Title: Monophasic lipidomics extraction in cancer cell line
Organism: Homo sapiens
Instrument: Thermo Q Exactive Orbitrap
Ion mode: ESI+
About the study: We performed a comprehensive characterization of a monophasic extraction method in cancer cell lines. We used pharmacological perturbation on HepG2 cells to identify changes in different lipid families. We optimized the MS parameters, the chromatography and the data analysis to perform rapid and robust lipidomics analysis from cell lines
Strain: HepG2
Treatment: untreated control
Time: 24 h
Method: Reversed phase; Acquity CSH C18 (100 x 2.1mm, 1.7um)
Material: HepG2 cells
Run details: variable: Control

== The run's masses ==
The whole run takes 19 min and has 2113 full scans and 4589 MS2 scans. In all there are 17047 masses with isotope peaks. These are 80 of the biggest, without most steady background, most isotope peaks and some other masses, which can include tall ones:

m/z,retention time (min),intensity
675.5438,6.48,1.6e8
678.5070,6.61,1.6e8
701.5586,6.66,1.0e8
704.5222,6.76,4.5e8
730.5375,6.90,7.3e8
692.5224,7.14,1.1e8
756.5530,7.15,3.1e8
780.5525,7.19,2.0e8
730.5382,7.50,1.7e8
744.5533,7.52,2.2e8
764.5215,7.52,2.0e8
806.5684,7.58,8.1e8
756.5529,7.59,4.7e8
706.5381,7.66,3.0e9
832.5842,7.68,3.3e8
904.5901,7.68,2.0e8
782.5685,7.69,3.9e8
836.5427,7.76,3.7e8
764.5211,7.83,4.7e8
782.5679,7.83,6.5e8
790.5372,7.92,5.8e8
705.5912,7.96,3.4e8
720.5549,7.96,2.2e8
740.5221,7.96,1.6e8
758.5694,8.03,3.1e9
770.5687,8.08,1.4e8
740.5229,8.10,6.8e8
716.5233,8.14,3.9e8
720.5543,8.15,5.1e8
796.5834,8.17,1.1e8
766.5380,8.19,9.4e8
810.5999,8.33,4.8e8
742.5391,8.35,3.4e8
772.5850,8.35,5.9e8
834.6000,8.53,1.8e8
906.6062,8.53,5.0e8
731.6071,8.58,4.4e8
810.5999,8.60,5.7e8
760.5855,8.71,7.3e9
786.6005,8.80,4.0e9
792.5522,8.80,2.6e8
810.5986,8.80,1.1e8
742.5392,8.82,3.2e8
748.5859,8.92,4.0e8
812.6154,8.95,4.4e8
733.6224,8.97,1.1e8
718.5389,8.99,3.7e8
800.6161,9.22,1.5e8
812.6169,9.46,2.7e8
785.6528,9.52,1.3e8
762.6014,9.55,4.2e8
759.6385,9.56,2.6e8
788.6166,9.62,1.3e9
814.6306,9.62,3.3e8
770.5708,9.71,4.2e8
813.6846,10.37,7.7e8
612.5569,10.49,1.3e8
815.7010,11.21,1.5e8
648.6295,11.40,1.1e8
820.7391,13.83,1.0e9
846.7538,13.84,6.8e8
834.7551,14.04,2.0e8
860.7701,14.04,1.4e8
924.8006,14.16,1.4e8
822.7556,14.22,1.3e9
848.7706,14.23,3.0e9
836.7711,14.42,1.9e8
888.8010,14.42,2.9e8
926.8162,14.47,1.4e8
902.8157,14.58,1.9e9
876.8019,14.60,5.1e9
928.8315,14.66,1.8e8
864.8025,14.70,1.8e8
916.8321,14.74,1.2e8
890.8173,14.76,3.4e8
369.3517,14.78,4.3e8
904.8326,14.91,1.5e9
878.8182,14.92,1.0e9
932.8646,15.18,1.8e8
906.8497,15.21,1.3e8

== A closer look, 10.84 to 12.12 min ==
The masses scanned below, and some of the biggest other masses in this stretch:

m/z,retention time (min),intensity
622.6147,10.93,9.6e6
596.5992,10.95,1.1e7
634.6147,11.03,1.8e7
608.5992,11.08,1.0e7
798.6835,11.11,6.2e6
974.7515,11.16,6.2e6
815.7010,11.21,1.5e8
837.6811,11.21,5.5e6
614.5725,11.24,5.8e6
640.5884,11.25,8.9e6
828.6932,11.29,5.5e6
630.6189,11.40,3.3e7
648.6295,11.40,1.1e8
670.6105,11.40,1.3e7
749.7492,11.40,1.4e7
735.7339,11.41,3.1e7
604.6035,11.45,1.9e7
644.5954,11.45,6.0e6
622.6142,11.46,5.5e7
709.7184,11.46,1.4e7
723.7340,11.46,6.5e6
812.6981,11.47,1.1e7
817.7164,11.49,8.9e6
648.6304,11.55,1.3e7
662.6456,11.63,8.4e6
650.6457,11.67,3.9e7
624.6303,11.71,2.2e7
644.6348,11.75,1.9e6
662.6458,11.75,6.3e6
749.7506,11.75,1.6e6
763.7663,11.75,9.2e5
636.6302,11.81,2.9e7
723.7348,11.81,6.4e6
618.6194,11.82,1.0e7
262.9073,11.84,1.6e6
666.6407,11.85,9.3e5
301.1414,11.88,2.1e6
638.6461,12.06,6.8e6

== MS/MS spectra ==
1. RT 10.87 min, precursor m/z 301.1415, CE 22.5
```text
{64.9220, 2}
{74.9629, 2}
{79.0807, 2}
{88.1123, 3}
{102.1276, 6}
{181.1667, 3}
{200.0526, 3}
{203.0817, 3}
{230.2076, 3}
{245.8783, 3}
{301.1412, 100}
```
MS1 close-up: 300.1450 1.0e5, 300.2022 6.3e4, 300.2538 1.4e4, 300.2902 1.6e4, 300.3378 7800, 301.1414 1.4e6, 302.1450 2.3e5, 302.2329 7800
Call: The ion is C16H22NaO4+. This ion alone may not settle the call.

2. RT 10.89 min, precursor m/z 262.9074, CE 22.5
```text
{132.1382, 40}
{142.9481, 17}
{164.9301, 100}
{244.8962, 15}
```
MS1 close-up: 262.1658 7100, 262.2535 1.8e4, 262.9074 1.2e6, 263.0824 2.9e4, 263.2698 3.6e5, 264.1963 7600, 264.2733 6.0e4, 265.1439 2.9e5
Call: Likely inorganic or metal-containing ion.

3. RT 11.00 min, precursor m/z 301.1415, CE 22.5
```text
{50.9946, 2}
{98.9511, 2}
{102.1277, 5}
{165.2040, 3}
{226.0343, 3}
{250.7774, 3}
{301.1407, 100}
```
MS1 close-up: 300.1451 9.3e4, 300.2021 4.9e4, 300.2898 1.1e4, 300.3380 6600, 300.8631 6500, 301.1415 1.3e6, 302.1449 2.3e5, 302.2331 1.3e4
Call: The ion is C16H22NaO4+. This ion alone may not settle the call.

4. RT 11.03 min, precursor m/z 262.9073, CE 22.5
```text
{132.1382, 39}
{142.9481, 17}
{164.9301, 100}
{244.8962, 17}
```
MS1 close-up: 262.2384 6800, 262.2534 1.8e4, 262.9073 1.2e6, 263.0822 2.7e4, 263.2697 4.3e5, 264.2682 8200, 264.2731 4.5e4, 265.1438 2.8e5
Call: Likely inorganic or metal-containing ion.

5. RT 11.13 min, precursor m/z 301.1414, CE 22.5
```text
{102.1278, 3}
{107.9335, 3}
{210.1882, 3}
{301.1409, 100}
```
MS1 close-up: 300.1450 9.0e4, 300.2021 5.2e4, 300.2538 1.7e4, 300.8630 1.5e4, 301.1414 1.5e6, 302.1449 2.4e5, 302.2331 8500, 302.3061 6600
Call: The ion is C16H22NaO4+. This ion alone may not settle the call.

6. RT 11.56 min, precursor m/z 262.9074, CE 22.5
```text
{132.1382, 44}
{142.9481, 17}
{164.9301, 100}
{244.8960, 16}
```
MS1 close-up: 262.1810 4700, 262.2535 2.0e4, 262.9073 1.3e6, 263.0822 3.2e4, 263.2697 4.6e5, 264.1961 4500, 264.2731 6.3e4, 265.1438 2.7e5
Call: Likely inorganic or metal-containing ion.

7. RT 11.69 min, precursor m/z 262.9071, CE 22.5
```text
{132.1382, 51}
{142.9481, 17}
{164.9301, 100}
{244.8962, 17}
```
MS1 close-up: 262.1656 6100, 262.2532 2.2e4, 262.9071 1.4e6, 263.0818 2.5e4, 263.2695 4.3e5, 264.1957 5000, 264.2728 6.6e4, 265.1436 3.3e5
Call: Likely inorganic or metal-containing ion.

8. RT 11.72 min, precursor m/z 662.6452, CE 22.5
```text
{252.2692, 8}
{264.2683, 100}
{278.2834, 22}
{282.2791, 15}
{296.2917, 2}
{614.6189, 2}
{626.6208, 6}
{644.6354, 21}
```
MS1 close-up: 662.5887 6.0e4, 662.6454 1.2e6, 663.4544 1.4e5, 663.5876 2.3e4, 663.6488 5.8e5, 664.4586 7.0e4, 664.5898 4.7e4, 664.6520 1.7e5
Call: The fragments point to ceramide: Cer 18:1;O2/25:1, C43H83NO3, [M+H]+.
Fragment ions:
- 252.2692 = C17H34N+
- 264.2683 = C18H34N+
- 278.2834 = C19H36N+
- 282.2791 = C18H36NO+
- 626.6208 = C43H80NO+ (loss of 2 H2O)
- 644.6354 = C43H82NO2+ (loss of H2O)

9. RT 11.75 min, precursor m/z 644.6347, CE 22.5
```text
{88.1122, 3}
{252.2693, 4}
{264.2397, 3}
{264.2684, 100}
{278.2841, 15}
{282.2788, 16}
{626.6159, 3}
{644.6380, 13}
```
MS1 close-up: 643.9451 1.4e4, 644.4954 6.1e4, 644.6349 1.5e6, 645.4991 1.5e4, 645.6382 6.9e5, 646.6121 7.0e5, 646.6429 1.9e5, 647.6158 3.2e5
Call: Appears at about the same time as scan 8, and the two masses fit one molecule, C43H83NO3, as [M+H]+ there and [M+H-H2O]+ here. So this ion is probably C43H82NO2+.
Fragment ions:
- 264.2684 = C18H34N+
- 278.2841 = C19H36N+
- 282.2788 = C18H36NO+
- 644.6380 = C43H82NO2+ (precursor)

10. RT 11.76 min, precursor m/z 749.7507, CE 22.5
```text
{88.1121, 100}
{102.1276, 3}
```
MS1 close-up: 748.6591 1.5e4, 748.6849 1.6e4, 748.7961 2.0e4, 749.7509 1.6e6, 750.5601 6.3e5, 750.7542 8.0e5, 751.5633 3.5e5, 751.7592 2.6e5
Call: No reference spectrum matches. Formula candidates: C48H97N2O3+ 0.53. If right, neutral C48H96N2O3, [M+H]+. Fragments with one fitting formula: 88.1121 C5H14N+.

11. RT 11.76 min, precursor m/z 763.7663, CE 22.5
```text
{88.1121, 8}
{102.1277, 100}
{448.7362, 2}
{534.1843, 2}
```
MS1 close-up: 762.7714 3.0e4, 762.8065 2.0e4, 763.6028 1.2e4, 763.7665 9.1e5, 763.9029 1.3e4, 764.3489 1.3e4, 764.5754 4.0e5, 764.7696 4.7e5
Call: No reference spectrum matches. Formula: undetermined. Fragments with one fitting formula: 102.1277 C6H16N+, 88.1121 C5H14N+.

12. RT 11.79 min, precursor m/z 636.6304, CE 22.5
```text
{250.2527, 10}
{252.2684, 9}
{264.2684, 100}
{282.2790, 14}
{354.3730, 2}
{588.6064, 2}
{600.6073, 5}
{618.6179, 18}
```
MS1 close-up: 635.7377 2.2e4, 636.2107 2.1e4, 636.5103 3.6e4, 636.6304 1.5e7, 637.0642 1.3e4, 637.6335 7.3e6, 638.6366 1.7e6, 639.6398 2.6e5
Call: The fragments point to ceramide: Cer 18:1;O2/23:0, C41H81NO3, [M+H]+.
Fragment ions:
- 250.2527 = C17H32N+
- 252.2684 = C17H34N+
- 264.2684 = C18H34N+
- 282.2790 = C18H36NO+
- 600.6073 = C41H78NO+ (loss of 2 H2O)
- 618.6179 = C41H80NO2+ (loss of H2O)

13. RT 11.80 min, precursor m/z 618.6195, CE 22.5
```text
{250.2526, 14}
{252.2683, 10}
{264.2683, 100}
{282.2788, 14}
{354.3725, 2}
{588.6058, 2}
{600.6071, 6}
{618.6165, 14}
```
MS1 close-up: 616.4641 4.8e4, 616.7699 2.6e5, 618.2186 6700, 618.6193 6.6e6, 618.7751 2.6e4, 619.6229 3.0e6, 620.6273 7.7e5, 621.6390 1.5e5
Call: Comes out with scan 12, and the two masses fit one molecule, C41H81NO3, as [M+H]+ there and [M+H-H2O]+ here. The ion is then C41H80NO2+.
Fragment ions:
- 250.2526 = C17H32N+
- 252.2683 = C17H34N+
- 264.2683 = C18H34N+
- 282.2788 = C18H36NO+
- 600.6071 = C41H78NO+ (loss of H2O)
- 618.6165 = C41H80NO2+ (precursor)

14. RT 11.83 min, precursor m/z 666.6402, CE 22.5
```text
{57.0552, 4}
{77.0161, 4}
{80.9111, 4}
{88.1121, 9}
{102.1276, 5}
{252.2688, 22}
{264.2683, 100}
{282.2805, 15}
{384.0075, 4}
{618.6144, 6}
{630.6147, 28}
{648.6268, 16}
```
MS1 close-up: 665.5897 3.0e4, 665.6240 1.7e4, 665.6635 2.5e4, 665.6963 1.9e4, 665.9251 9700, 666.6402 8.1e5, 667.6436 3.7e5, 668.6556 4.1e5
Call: C42H83NO4, [M+H]+: Cer 42:1;O3 or an isomer (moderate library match). Only the total of carbons and double bonds is known.
Fragment ions:
- 252.2688 = C17H34N+
- 264.2683 = C18H34N+
- 282.2805 = C18H36NO+
- 630.6147 = C42H80NO2+ (loss of 2 H2O)
- 648.6268 = C42H82NO3+ (loss of H2O)

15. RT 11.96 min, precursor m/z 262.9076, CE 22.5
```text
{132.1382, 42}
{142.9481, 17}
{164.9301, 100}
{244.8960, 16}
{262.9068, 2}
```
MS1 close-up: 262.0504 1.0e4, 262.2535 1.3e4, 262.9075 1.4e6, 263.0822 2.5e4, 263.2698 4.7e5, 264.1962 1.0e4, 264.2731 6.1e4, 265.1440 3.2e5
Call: Likely inorganic or metal-containing ion.

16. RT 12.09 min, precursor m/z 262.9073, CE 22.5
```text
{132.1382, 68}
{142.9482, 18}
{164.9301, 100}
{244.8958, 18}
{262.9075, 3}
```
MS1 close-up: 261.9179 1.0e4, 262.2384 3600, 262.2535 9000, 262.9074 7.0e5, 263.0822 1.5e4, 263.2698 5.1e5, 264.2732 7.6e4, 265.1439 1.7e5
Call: Likely inorganic or metal-containing ion.

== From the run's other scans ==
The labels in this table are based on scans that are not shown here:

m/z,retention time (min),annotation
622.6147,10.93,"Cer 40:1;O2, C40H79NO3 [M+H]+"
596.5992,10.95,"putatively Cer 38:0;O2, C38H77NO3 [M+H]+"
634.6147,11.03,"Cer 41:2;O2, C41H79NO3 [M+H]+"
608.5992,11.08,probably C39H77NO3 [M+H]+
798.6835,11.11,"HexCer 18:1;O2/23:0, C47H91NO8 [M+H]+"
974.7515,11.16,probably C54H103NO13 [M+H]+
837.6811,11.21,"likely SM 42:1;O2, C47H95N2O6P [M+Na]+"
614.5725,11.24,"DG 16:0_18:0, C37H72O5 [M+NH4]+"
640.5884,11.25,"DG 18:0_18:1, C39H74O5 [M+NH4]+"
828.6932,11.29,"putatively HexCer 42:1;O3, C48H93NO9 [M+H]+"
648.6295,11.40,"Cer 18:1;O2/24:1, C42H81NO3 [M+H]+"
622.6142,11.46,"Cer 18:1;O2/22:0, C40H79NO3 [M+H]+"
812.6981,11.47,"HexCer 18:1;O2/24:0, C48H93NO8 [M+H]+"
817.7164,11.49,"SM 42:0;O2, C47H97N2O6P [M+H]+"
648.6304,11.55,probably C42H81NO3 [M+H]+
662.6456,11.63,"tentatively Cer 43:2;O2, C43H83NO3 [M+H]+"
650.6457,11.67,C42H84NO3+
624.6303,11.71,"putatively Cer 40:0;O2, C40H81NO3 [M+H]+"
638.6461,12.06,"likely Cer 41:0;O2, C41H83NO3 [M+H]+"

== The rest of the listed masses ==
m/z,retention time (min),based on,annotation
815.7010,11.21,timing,probably [M+H]+ of the molecule that gives 837.6811 (likely SM 42:1;O2)
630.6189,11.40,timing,probably [M+H-H2O]+ of the molecule that gives 648.6295 (Cer 18:1;O2/24:1)
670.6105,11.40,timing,probably [M+Na]+ of the molecule that gives 648.6295 (Cer 18:1;O2/24:1)
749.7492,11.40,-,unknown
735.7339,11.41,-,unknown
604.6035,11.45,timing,probably [M+H-H2O]+ of the molecule that gives 622.6142 (Cer 18:1;O2/22:0)
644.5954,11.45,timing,probably [M+Na]+ of the molecule that gives 622.6142 (Cer 18:1;O2/22:0)
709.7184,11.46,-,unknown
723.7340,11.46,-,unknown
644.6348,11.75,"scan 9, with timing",probably [M+H-H2O]+ of the molecule that gives 662.6458 (Cer 18:1;O2/25:1)
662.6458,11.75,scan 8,"Cer 18:1;O2/25:1, C43H83NO3 [M+H]+"
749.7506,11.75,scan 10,unknown
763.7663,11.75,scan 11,unknown
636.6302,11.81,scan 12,"Cer 18:1;O2/23:0, C41H81NO3 [M+H]+"
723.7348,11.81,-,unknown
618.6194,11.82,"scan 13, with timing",probably [M+H-H2O]+ of the molecule that gives 636.6302 (Cer 18:1;O2/23:0)
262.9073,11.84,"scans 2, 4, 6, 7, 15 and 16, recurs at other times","probably an inorganic or metal-containing ion (perhaps background, or a peak's tail)"
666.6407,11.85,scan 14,"tentatively Cer 42:1;O3 or an isomer, C42H83NO4 [M+H]+"
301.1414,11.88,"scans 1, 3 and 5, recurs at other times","probably C16H22NaO4+ (perhaps background, or a peak's tail)"

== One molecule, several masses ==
- At 11.21 min, 2 masses probably come from one molecule, likely SM 42:1;O2 (C47H95N2O6P): 837.6811 [M+Na]+ and 815.7010 [M+H]+.
- At 11.40 min, 3 masses probably come from one molecule, Cer 18:1;O2/24:1 (C42H81NO3): 648.6295 [M+H]+, 670.6105 [M+Na]+ and 630.6189 [M+H-H2O]+.
- At 11.46 min, 3 masses probably come from one molecule, Cer 18:1;O2/22:0 (C40H79NO3): 622.6142 [M+H]+, 644.5954 [M+Na]+ and 604.6035 [M+H-H2O]+.
- At 11.75 min, 2 masses probably come from one molecule, Cer 18:1;O2/25:1 (C43H83NO3): 662.6458 [M+H]+ and 644.6348 [M+H-H2O]+.
- At 11.81 min, 2 masses probably come from one molecule, Cer 18:1;O2/23:0 (C41H81NO3): 636.6302 [M+H]+ and 618.6194 [M+H-H2O]+.